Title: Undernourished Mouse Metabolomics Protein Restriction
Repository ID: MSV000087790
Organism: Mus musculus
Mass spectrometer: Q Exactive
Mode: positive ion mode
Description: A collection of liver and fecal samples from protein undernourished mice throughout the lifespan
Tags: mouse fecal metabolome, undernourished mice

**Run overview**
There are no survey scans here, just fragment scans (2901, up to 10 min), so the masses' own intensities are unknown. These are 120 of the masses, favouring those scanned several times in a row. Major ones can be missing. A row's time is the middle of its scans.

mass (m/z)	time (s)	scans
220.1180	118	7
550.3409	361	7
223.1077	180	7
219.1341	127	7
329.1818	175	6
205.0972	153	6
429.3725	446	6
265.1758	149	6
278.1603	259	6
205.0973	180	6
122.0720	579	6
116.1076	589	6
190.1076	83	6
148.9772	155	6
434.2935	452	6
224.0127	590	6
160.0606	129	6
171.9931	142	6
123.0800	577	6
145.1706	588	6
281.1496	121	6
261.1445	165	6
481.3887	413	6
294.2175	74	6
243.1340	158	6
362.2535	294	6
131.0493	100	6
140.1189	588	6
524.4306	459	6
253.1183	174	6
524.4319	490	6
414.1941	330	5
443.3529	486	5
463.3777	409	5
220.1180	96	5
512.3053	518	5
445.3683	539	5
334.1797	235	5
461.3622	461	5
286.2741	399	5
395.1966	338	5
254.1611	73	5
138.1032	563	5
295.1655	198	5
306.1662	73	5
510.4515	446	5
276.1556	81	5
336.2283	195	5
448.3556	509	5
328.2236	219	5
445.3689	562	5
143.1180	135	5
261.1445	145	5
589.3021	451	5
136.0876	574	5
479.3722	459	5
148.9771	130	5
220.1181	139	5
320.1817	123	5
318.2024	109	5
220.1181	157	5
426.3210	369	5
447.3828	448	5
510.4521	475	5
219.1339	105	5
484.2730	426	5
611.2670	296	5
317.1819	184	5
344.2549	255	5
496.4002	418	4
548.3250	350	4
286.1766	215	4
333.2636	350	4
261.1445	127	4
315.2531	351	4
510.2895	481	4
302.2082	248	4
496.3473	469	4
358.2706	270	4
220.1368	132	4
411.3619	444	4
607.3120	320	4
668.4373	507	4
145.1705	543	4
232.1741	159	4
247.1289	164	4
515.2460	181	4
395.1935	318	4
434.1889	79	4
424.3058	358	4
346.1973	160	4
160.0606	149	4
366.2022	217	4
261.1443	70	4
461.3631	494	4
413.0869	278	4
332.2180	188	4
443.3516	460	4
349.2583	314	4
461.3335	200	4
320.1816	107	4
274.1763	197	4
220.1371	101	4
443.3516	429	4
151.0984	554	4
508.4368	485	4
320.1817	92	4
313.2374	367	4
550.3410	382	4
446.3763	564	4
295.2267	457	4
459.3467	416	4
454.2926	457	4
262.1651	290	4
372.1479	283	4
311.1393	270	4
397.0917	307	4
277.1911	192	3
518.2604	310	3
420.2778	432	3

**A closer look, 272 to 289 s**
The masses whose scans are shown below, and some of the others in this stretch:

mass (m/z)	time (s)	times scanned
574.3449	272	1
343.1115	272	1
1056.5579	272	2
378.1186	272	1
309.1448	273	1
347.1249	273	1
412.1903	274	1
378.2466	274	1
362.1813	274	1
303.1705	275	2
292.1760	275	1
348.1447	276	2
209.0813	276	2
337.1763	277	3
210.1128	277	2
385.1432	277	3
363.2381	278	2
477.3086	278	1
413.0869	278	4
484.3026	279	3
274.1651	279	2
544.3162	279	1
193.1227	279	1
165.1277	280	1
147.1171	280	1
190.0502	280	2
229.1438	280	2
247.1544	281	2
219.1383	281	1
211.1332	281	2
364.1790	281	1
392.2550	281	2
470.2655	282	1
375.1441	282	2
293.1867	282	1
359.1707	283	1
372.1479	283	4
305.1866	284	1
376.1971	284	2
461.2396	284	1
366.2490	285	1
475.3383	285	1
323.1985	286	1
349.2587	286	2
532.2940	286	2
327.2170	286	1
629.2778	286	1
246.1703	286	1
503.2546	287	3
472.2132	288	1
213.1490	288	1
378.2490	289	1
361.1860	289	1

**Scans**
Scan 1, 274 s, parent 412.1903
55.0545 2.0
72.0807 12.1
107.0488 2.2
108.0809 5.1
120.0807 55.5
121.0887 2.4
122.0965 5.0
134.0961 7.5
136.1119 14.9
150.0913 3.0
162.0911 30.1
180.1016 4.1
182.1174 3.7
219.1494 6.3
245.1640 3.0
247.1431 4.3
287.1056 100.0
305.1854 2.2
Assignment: Formula candidates: C19H30N3O5S+, score 0.52. Top candidate: [M+H]+ of C19H29N3O5S. Under C19H30N3O5S+: assigned ions: 287.1056 C12H19N2O4S+, 247.1431 C14H19N2O2+, 219.1494 C13H19N2O+, 180.1016 C10H14NO2+, 162.0911 C10H12NO+, 136.1119 C9H14N+, 134.0961 C9H12N+, 122.0965 C8H12N+, 120.0807 C8H10N+, 108.0809 C7H10N+, 72.0807 C4H10N+.

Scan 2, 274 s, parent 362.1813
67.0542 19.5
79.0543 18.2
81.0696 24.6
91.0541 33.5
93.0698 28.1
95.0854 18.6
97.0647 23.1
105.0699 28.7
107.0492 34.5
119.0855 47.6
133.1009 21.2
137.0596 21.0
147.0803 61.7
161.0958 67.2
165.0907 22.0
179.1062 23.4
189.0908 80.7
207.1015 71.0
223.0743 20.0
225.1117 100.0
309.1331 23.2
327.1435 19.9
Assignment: Ion formula probably C16H28NO8+. (p = 0.70).
Annotated peaks: 67.0542: C5H7+; 79.0543: C6H7+; 81.0696: C6H9+; 91.0541: C7H7+; 93.0698: C7H9+; 95.0854: C7H11+; 97.0647: C6H9O+; 105.0699: C8H9+; 107.0492: C7H7O+; 119.0855: C9H11+; 133.1009: C10H13+; 137.0596: C8H9O2+; 147.0803: C10H11O+; 161.0958: C11H13O+; 165.0907: C10H13O2+; 179.1062: C11H15O2+; 189.0908: C12H13O2+; 225.1117: C12H17O4+; 309.1331: C16H21O6+; 327.1435: C16H23O7+

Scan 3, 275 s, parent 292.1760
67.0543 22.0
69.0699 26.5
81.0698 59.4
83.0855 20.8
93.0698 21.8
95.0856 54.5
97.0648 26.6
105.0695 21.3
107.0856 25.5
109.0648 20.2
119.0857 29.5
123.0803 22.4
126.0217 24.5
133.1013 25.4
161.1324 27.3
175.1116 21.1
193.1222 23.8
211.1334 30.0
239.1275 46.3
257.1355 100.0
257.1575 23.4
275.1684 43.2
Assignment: Ion formula probably C13H26NO6+. (p = 0.76).
Annotated peaks: 67.0543: C5H7+; 69.0699: C5H9+; 81.0698: C6H9+; 83.0855: C6H11+; 93.0698: C7H9+; 95.0856: C7H11+; 97.0648: C6H9O+; 105.0695: C8H9+; 107.0856: C8H11+; 109.0648: C7H9O+; 119.0857: C9H11+; 123.0803: C8H11O+; 133.1013: C10H13+; 161.1324: C12H17+; 175.1116: C12H15O+; 193.1222: C12H17O2+; 211.1334: C12H19O3+; 239.1275: C13H19O4+

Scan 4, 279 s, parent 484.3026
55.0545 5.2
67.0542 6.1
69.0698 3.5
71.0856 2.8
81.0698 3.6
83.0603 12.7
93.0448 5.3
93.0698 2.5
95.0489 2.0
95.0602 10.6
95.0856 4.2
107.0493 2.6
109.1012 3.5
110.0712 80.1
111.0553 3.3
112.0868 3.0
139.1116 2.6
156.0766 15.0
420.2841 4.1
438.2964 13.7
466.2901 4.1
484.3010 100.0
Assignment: Ion C24H42N3O7+, likely [M+H]+ of C24H41N3O7; structure open. (p = 0.73). Class: Carboxylic acids and derivatives. This scan alone may not settle the call.
Annotated peaks: 55.0545: C4H7+; 67.0542: C5H7+; 69.0698: C5H9+; 81.0698: C6H9+; 83.0603: C4H7N2+; 93.0448: C5H5N2+; 95.0602: C5H7N2+; 95.0856: C7H11+; 109.1012: C8H13+; 110.0712: C5H8N3+; 111.0553: C5H7N2O+; 156.0766: C6H10N3O2+; 420.2841: C23H38N3O4+; 438.2964: C23H40N3O5+; 466.2901: C24H40N3O6+; 484.3010: C24H42N3O7+ (precursor)

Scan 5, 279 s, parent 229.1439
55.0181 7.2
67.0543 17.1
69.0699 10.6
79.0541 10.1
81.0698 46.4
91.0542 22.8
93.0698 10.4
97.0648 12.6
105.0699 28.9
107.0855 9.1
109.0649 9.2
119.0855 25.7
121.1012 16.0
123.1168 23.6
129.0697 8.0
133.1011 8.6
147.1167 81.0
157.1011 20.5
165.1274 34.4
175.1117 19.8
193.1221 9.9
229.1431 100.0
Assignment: Lipid FA 12:2;O2 (C12H20O4, [M+H]+), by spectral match.
Annotated peaks: 55.0181: C3H3O+; 67.0543: C5H7+; 69.0699: C5H9+; 79.0541: C6H7+; 81.0698: C6H9+; 91.0542: C7H7+; 93.0698: C7H9+; 97.0648: C6H9O+; 105.0699: C8H9+; 107.0855: C8H11+; 109.0649: C7H9O+; 119.0855: C9H11+; 121.1012: C9H13+; 123.1168: C9H15+; 129.0697: C10H9+; 133.1011: C10H13+; 147.1167: C11H15+; 157.1011: C12H13+; 165.1274: C11H17O+; 175.1117: C12H15O+; 193.1221: C12H17O2+; 229.1431: C12H21O4+ (precursor)

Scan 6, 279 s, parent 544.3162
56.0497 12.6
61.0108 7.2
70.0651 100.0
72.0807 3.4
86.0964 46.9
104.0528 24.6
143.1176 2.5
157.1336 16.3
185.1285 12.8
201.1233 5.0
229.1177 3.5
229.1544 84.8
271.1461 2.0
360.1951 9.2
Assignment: Ion C25H46N5O6S+, likely [M+H]+ of C25H45N5O6S; structure open. (p = 0.97). Class: Polypeptides.
Annotated peaks: 56.0497: C3H6N+; 61.0108: C2H5S+; 70.0651: C4H8N+; 86.0964: C5H12N+; 104.0528: C4H10NS+; 157.1336: C8H17N2O+; 185.1285: C9H17N2O2+; 201.1233: C9H17N2O3+; 229.1544: C11H21N2O3+; 360.1951: C16H30N3O4S+

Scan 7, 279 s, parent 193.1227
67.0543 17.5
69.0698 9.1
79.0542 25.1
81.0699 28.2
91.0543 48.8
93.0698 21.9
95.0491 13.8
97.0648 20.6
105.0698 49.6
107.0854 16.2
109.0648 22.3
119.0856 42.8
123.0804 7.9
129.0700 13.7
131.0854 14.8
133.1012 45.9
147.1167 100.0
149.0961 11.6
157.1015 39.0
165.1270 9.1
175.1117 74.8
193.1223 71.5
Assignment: Comes out with scan 5, and the two masses fit one molecule, C12H20O4, as [M+H]+ there and [M+H-2H2O]+ here. That would make the ion C12H17O2+.
Annotated peaks: 67.0543: C5H7+; 69.0698: C5H9+; 79.0542: C6H7+; 81.0699: C6H9+; 91.0543: C7H7+; 93.0698: C7H9+; 95.0491: C6H7O+; 97.0648: C6H9O+; 105.0698: C8H9+; 107.0854: C8H11+; 109.0648: C7H9O+; 119.0856: C9H11+; 123.0804: C8H11O+; 129.0700: C10H9+; 131.0854: C10H11+; 133.1012: C10H13+; 147.1167: C11H15+; 149.0961: C10H13O+; 157.1015: C12H13+; 165.1270: C11H17O+; 175.1117: C12H15O+; 193.1223: C12H17O2+ (precursor)

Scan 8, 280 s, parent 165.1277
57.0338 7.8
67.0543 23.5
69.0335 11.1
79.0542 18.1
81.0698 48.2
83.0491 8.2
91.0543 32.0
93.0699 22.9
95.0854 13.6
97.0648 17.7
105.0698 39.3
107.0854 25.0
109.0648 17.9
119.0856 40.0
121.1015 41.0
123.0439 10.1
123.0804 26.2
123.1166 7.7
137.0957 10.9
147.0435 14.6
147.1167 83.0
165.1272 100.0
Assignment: Ion formula C11H17O+; adduct and structure open. (p = 1.00). Class: Organooxygen compounds.
Annotated peaks: 57.0338: C3H5O+; 67.0543: C5H7+; 69.0335: C4H5O+; 79.0542: C6H7+; 81.0698: C6H9+; 83.0491: C5H7O+; 91.0543: C7H7+; 93.0699: C7H9+; 95.0854: C7H11+; 97.0648: C6H9O+; 105.0698: C8H9+; 107.0854: C8H11+; 109.0648: C7H9O+; 119.0856: C9H11+; 121.1015: C9H13+; 123.0804: C8H11O+; 123.1166: C9H15+; 137.0957: C9H13O+; 147.1167: C11H15+; 165.1272: C11H17O+ (precursor)

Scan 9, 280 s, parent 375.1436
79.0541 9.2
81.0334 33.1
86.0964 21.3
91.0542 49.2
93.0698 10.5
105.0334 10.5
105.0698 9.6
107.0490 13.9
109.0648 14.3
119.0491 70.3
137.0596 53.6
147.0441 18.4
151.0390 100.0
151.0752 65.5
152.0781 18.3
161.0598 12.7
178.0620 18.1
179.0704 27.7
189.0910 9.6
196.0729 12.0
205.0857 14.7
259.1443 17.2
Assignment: Formula only (level 4): ion C20H23O7+; adduct uncertain.
Annotated peaks: 79.0541: C6H7+; 81.0334: C5H5O+; 91.0542: C7H7+; 93.0698: C7H9+; 105.0334: C7H5O+; 105.0698: C8H9+; 107.0490: C7H7O+; 109.0648: C7H9O+; 119.0491: C8H7O+; 137.0596: C8H9O2+; 147.0441: C9H7O2+; 151.0390: C8H7O3+; 151.0752: C9H11O2+; 161.0598: C10H9O2+; 178.0620: C10H10O3+•; 179.0704: C10H11O3+; 189.0910: C12H13O2+; 196.0729: C10H12O4+•; 205.0857: C12H13O3+

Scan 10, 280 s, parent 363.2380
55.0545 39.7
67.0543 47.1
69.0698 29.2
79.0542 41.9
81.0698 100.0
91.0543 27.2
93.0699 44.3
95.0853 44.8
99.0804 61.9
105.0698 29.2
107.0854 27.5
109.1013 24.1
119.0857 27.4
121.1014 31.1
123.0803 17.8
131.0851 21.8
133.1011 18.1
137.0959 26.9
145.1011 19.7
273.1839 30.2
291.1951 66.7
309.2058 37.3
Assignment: Ion C18H35O7+, likely [M+H]+ of C18H34O7; structure open. (p = 0.97).
Annotated peaks: 55.0545: C4H7+; 67.0543: C5H7+; 69.0698: C5H9+; 79.0542: C6H7+; 81.0698: C6H9+; 91.0543: C7H7+; 93.0699: C7H9+; 95.0853: C7H11+; 99.0804: C6H11O+; 105.0698: C8H9+; 107.0854: C8H11+; 109.1013: C8H13+; 119.0857: C9H11+; 121.1014: C9H13+; 123.0803: C8H11O+; 131.0851: C10H11+; 133.1011: C10H13+; 137.0959: C9H13O+; 145.1011: C11H13+; 273.1839: C18H25O2+; 291.1951: C18H27O3+; 309.2058: C18H29O4+

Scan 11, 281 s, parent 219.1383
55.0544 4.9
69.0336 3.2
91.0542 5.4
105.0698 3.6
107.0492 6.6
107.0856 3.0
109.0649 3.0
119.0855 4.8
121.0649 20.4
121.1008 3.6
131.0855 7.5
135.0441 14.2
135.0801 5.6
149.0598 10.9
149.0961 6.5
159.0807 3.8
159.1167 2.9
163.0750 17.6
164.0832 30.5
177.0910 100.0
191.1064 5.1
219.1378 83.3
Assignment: Ion formula C14H19O2+; adduct and structure open. (p = 0.99).
Structure candidates for C14H18O2 [M+H]+, most likely first: 2,2,7,7-tetramethyl-3,6-dihydrofuro[3,2-g][1]benzofuran, CC1(C)Cc2ccc3c(c2O1)OC(C)(C)C3: 12%; 3,8-dimethyl-2,3,4,7,8,9-hexahydropyrano[2,3-g]chromene, CC1COc2cc3c(cc2C1)OCC(C)C3: 5%; 2,2-dimethyl-7-(2-methylprop-2-enoxy)-3H-1-benzofuran, C=C(C)COc1cccc2c1OC(C)(C)C2: 4%; none of these: 79%
Annotated peaks: 55.0544: C4H7+; 91.0542: C7H7+; 107.0492: C7H7O+; 119.0855: C9H11+; 121.0649: C8H9O+; 131.0855: C10H11+; 135.0441: C8H7O2+; 135.0801: C9H11O+; 149.0598: C9H9O2+; 149.0961: C10H13O+; 163.0750: C10H11O2+; 164.0832: C10H12O2+•; 177.0910: C11H13O2+; 191.1064: C12H15O2+; 219.1378: C14H19O2+ (precursor)

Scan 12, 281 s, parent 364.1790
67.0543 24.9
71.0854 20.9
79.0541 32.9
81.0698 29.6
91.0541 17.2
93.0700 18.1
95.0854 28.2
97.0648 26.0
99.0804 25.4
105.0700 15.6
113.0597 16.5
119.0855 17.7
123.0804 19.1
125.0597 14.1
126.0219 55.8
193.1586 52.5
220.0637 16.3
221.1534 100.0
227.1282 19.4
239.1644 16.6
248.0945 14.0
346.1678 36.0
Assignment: Ion C16H30NO6S+, likely [M+H]+ of C16H29NO6S; structure open. This scan alone may not settle the call. (p = 0.86).
Structure candidates for C16H29NO6S [M+H]+, most likely first: CCCCCC(=O)CCC(=O)CCCCC(=O)NCCS(=O)(=O)O (in silico): 12%; CCCCCC(=O)CCCC(=O)CCCC(=O)NCCS(=O)(=O)O (in silico): 3%; none of these: 85%
Annotated peaks: 67.0543: C5H7+; 71.0854: C5H11+; 79.0541: C6H7+; 81.0698: C6H9+; 91.0541: C7H7+; 93.0700: C7H9+; 95.0854: C7H11+; 97.0648: C6H9O+; 99.0804: C6H11O+; 105.0700: C8H9+; 113.0597: C6H9O2+; 119.0855: C9H11+; 123.0804: C8H11O+; 125.0597: C7H9O2+; 126.0219: C2H8NO3S+; 193.1586: C13H21O+; 220.0637: C8H14NO4S+; 221.1534: C14H21O2+; 227.1282: C12H19O4+; 239.1644: C14H23O3+; 248.0945: C10H18NO4S+; 346.1678: C16H28NO5S+

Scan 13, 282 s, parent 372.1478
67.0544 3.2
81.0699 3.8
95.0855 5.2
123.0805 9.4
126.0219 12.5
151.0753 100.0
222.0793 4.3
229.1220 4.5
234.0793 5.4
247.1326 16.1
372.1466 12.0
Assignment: Ion C17H26NO6S+, likely [M+H]+ of C17H25NO6S; structure open. (p = 0.99). Class: Benzopyrans.
Structure candidates for C17H25NO6S [M+H]+, most likely first: Cc1c(O)cc2c(c1C)OC(C)(CCC(=O)NCCS(=O)(=O)O)CC2 (in silico): 20%; none of these: 80%
Annotated peaks: 95.0855: C7H11+; 123.0805: C8H11O+; 126.0219: C2H8NO3S+; 151.0753: C9H11O2+; 222.0793: C8H16NO4S+; 229.1220: C15H17O2+; 234.0793: C9H16NO4S+; 247.1326: C15H19O3+; 372.1466: C17H26NO6S+ (precursor)

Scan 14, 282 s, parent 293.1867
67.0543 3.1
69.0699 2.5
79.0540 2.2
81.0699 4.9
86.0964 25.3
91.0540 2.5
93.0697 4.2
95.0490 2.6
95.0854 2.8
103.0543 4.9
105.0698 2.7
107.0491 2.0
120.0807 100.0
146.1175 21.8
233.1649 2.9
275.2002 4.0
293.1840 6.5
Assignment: Ion C16H25N2O3+, likely [M+H]+ of C16H24N2O3; structure open. (p = 0.97). Class: Carboxylic acids and derivatives.
Structure candidates for C16H24N2O3 [M+H]+, most likely first: COC(=O)C(CC(C)C)NC(=O)C(N)Cc1ccccc1: 46%; COC(=O)C(Cc1ccccc1)NC(=O)C(N)CC(C)C: 7%; CCC(C)C(NC(=O)C(N)Cc1ccccc1)C(=O)OC (in silico): 3%; none of these: 44%
Annotated peaks: 81.0699: C6H9+; 86.0964: C5H12N+; 93.0697: C7H9+; 103.0543: C8H7+; 120.0807: C8H10N+; 146.1175: C7H16NO2+; 293.1840: C16H25N2O3+ (precursor)

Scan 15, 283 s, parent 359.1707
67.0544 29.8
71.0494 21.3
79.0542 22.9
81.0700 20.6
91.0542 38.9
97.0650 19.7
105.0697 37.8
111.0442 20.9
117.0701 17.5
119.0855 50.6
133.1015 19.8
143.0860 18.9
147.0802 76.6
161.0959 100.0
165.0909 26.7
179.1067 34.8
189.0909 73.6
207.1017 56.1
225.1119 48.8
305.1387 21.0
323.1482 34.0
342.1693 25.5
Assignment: Ion C17H27O8+, likely [M+H]+ of C17H26O8; structure open. (p = 0.75).
Annotated peaks: 67.0544: C5H7+; 71.0494: C4H7O+; 79.0542: C6H7+; 81.0700: C6H9+; 91.0542: C7H7+; 97.0650: C6H9O+; 105.0697: C8H9+; 111.0442: C6H7O2+; 117.0701: C9H9+; 119.0855: C9H11+; 133.1015: C10H13+; 143.0860: C11H11+; 147.0802: C10H11O+; 161.0959: C11H13O+; 165.0909: C10H13O2+; 179.1067: C11H15O2+; 189.0909: C12H13O2+; 207.1017: C12H15O3+; 225.1119: C12H17O4+; 305.1387: C17H21O5+; 323.1482: C17H23O6+

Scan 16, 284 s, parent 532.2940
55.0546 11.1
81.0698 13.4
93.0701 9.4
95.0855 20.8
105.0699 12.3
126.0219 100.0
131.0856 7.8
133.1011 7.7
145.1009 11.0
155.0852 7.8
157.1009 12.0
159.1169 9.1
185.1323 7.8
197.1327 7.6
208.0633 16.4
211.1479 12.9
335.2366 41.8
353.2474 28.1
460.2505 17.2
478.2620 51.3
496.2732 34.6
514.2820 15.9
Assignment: Ion formula C26H46NO8S+; adduct and structure open. (p = 1.00).
Annotated peaks: 55.0546: C4H7+; 81.0698: C6H9+; 93.0701: C7H9+; 95.0855: C7H11+; 105.0699: C8H9+; 126.0219: C2H8NO3S+; 131.0856: C10H11+; 133.1011: C10H13+; 145.1009: C11H13+; 155.0852: C12H11+; 157.1009: C12H13+; 159.1169: C12H15+; 185.1323: C14H17+; 197.1327: C15H17+; 208.0633: C7H14NO4S+; 211.1479: C16H19+; 335.2366: C24H31O+; 353.2474: C24H33O2+; 460.2505: C26H38NO4S+; 478.2620: C26H40NO5S+; 496.2732: C26H42NO6S+; 514.2820: C26H44NO7S+

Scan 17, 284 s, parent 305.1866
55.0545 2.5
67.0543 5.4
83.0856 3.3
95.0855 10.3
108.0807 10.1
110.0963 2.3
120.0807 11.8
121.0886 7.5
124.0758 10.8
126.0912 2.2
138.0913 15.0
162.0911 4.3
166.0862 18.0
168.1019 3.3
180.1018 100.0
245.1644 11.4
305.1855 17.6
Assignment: Ion formula C17H25N2O3+; adduct and structure open. (p = 0.98).
Annotated peaks: 67.0543: C5H7+; 95.0855: C7H11+; 108.0807: C7H10N+; 120.0807: C8H10N+; 124.0758: C7H10NO+; 138.0913: C8H12NO+; 162.0911: C10H12NO+; 166.0862: C9H12NO2+; 180.1018: C10H14NO2+; 245.1644: C15H21N2O+; 305.1855: C17H25N2O3+ (precursor)

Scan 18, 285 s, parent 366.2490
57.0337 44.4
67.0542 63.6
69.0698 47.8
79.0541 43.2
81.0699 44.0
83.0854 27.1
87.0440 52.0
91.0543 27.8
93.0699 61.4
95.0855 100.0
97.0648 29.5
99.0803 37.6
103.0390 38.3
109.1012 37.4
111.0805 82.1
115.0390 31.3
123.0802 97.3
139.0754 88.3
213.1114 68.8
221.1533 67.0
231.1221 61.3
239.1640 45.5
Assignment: Ion C17H36NO7+, likely [M+NH4]+ of C17H32O7; structure open. (p = 0.98).
Annotated peaks: 57.0337: C3H5O+; 67.0542: C5H7+; 69.0698: C5H9+; 79.0541: C6H7+; 81.0699: C6H9+; 83.0854: C6H11+; 87.0440: C4H7O2+; 91.0543: C7H7+; 93.0699: C7H9+; 95.0855: C7H11+; 97.0648: C6H9O+; 99.0803: C6H11O+; 103.0390: C4H7O3+; 109.1012: C8H13+; 111.0805: C7H11O+; 115.0390: C5H7O3+; 123.0802: C8H11O+; 139.0754: C8H11O2+; 221.1533: C14H21O2+; 239.1640: C14H23O3+

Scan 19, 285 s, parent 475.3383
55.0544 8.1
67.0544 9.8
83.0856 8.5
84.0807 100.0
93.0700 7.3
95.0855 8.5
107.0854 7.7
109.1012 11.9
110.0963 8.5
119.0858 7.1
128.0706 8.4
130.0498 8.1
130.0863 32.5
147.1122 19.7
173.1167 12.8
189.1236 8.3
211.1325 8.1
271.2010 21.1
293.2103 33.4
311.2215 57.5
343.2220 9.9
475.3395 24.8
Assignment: Ion formula probably C24H47N2O7+. (p = 0.69).
Annotated peaks: 55.0544: C4H7+; 67.0544: C5H7+; 83.0856: C6H11+; 84.0807: C5H10N+; 93.0700: C7H9+; 95.0855: C7H11+; 107.0854: C8H11+; 109.1012: C8H13+; 110.0963: C7H12N+; 119.0858: C9H11+; 128.0706: C6H10NO2+; 130.0498: C5H8NO3+; 130.0863: C6H12NO2+; 147.1122: C6H15N2O2+; 173.1167: C9H17O3+; 189.1236: C8H17N2O3+; 211.1325: C12H19O3+; 271.2010: C14H27N2O3+; 311.2215: C18H31O4+; 343.2220: C17H31N2O5+; 475.3395: C24H47N2O7+ (precursor)

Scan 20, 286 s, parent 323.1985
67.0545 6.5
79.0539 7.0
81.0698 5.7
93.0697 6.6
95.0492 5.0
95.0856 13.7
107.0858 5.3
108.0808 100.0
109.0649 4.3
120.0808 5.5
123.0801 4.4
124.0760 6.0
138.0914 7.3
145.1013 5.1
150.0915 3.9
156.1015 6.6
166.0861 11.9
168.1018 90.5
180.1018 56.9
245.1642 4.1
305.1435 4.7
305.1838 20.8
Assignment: Ion formula probably C17H27N2O4+. (p = 0.64).
Annotated peaks: 67.0545: C5H7+; 79.0539: C6H7+; 81.0698: C6H9+; 93.0697: C7H9+; 95.0492: C6H7O+; 95.0856: C7H11+; 107.0858: C8H11+; 108.0808: C7H10N+; 109.0649: C7H9O+; 120.0808: C8H10N+; 123.0801: C8H11O+; 124.0760: C7H10NO+; 138.0914: C8H12NO+; 145.1013: C11H13+; 156.1015: C8H14NO2+; 166.0861: C9H12NO2+; 168.1018: C9H14NO2+; 180.1018: C10H14NO2+; 245.1642: C15H21N2O+

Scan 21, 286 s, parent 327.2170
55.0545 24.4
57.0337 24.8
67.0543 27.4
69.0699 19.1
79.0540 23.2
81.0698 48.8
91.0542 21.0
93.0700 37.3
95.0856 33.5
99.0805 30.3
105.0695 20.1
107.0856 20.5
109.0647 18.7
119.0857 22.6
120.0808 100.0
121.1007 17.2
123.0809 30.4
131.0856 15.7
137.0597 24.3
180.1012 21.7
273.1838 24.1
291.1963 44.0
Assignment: Losses from the precursor: 2 H2O to 291.1963. Small ions: 123.0809 C8H11O+, 121.1007 C9H13+, 120.0808 C8H10N+, 119.0857 C9H11+, 109.0647 C7H9O+, 107.0856 C8H11+, 105.0695 C8H9+, 99.0805 C6H11O+, 95.0856 C7H11+, 93.0700 C7H9+, 91.0542 C7H7+, 81.0698 C6H9+, 79.0540 C6H7+, 69.0699 C5H9+, 67.0543 C5H7+, 57.0337 C3H5O+, 55.0545 C4H7+. Commonly read as 120.0808 (phenylalanine immonium), 91.0542 (benzyl or tropylium), though other structures fit.

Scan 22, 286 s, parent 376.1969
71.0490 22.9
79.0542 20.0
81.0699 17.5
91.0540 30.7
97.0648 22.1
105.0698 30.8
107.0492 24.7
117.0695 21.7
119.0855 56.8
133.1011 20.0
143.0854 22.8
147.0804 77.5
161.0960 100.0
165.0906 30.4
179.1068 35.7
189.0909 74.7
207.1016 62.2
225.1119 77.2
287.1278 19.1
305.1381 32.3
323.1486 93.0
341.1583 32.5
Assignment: Appears at about the same time as scan 15, and together they fit one molecule, C17H26O8, as [M+H]+ there and [M+NH4]+ here. So this ion is probably C17H30NO8+.
Annotated peaks: 71.0490: C4H7O+; 79.0542: C6H7+; 81.0699: C6H9+; 91.0540: C7H7+; 97.0648: C6H9O+; 105.0698: C8H9+; 107.0492: C7H7O+; 117.0695: C9H9+; 119.0855: C9H11+; 133.1011: C10H13+; 143.0854: C11H11+; 147.0804: C10H11O+; 161.0960: C11H13O+; 165.0906: C10H13O2+; 179.1068: C11H15O2+; 189.0909: C12H13O2+; 225.1119: C12H17O4+; 287.1278: C17H19O4+; 305.1381: C17H21O5+; 323.1486: C17H23O6+; 341.1583: C17H25O7+

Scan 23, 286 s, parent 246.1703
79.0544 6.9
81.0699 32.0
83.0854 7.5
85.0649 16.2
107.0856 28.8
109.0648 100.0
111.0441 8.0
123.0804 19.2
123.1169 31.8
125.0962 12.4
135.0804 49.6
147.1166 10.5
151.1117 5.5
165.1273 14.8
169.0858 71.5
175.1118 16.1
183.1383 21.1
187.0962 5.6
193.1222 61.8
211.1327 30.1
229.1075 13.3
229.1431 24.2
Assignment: Ion formula C12H24NO4+; adduct and structure open. (p = 1.00).
Annotated peaks: 79.0544: C6H7+; 81.0699: C6H9+; 83.0854: C6H11+; 85.0649: C5H9O+; 107.0856: C8H11+; 109.0648: C7H9O+; 111.0441: C6H7O2+; 123.0804: C8H11O+; 123.1169: C9H15+; 125.0962: C8H13O+; 135.0804: C9H11O+; 147.1166: C11H15+; 151.1117: C10H15O+; 165.1273: C11H17O+; 169.0858: C9H13O3+; 175.1118: C12H15O+; 183.1383: C11H19O2+; 187.0962: C9H15O4+; 193.1222: C12H17O2+; 211.1327: C12H19O3+; 229.1431: C12H21O4+

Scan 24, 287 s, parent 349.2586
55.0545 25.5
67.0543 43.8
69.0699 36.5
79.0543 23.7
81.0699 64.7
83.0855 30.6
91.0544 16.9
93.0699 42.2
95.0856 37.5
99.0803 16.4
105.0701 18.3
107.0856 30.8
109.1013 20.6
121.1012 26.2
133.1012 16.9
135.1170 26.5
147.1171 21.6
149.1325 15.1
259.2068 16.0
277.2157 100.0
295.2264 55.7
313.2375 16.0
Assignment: Ion C18H37O6+, likely [M+H]+ of C18H36O6; structure open. (p = 1.00). Class: Fatty Acyls.
Structure candidates for C18H36O6 [M+H]+, most likely first: 9,10,12,13-Tetrahydroxyoctadecanoic acid, CCCCCC(O)C(O)CC(O)C(O)CCCCCCCC(=O)O: 19%; O=C(O)CCCCCCCC(O)CCC(O)C(O)CCCCCO (in silico): 5%; none of these: 76%
Annotated peaks: 55.0545: C4H7+; 67.0543: C5H7+; 69.0699: C5H9+; 79.0543: C6H7+; 81.0699: C6H9+; 83.0855: C6H11+; 91.0544: C7H7+; 93.0699: C7H9+; 95.0856: C7H11+; 99.0803: C6H11O+; 105.0701: C8H9+; 107.0856: C8H11+; 109.1013: C8H13+; 121.1012: C9H13+; 133.1012: C10H13+; 135.1170: C10H15+; 147.1171: C11H15+; 149.1325: C11H17+; 277.2157: C18H29O2+; 295.2264: C18H31O3+; 313.2375: C18H33O4+

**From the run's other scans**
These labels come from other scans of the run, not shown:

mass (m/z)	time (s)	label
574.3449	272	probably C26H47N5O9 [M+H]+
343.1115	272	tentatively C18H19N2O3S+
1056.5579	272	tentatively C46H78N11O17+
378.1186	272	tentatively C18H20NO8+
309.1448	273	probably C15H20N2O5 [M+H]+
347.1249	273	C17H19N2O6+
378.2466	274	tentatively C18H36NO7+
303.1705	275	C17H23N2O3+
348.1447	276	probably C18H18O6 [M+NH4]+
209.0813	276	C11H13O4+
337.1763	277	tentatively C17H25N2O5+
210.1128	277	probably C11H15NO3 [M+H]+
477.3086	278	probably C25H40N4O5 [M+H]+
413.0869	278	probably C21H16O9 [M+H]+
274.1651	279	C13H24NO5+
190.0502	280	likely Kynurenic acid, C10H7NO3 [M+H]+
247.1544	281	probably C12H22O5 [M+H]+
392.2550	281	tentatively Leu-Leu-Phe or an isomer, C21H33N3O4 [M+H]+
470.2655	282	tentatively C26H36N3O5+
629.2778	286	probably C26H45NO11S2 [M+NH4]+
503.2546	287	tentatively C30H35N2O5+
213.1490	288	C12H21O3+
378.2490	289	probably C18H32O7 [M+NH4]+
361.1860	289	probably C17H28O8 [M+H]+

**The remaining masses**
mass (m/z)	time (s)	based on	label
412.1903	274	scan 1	unassigned
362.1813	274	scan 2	tentatively C16H28NO8+
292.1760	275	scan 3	tentatively C13H26NO6+
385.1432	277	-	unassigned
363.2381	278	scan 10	probably C18H34O7 [M+H]+
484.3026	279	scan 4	probably C24H41N3O7 [M+H]+
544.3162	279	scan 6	probably C25H45N5O6S [M+H]+
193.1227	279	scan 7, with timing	probably [M+H-2H2O]+ of the molecule that gives 229.1438 (putatively FA 12:2;O2)
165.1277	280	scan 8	C11H17O+
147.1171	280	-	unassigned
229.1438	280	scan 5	putatively FA 12:2;O2, C12H20O4 [M+H]+
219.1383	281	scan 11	C14H19O2+
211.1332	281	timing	probably [M+H-H2O]+ of the molecule that gives 229.1438 (putatively FA 12:2;O2)
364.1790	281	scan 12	probably C16H29NO6S [M+H]+
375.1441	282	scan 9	C20H23O7+
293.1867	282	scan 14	probably C16H24N2O3 [M+H]+
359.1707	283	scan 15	probably C17H26O8 [M+H]+
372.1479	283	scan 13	probably C17H25NO6S [M+H]+
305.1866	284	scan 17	C17H25N2O3+
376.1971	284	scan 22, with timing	probably [M+NH4]+ of the molecule that gives 359.1707 (C17H26O8)
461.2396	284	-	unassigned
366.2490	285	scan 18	probably C17H32O7 [M+NH4]+
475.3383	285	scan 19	tentatively C24H47N2O7+
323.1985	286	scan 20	tentatively C17H27N2O4+
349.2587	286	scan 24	probably C18H36O6 [M+H]+
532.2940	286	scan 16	C26H46NO8S+
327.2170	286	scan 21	unassigned
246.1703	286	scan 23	C12H24NO4+
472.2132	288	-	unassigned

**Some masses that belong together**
- At 280 s, 3 masses probably come from one molecule, putatively FA 12:2;O2 (C12H20O4): 229.1438 [M+H]+, 211.1332 [M+H-H2O]+ and 193.1227 [M+H-2H2O]+.
- At 283 s, 2 masses probably come from one molecule, C17H26O8: 359.1707 [M+H]+ and 376.1971 [M+NH4]+.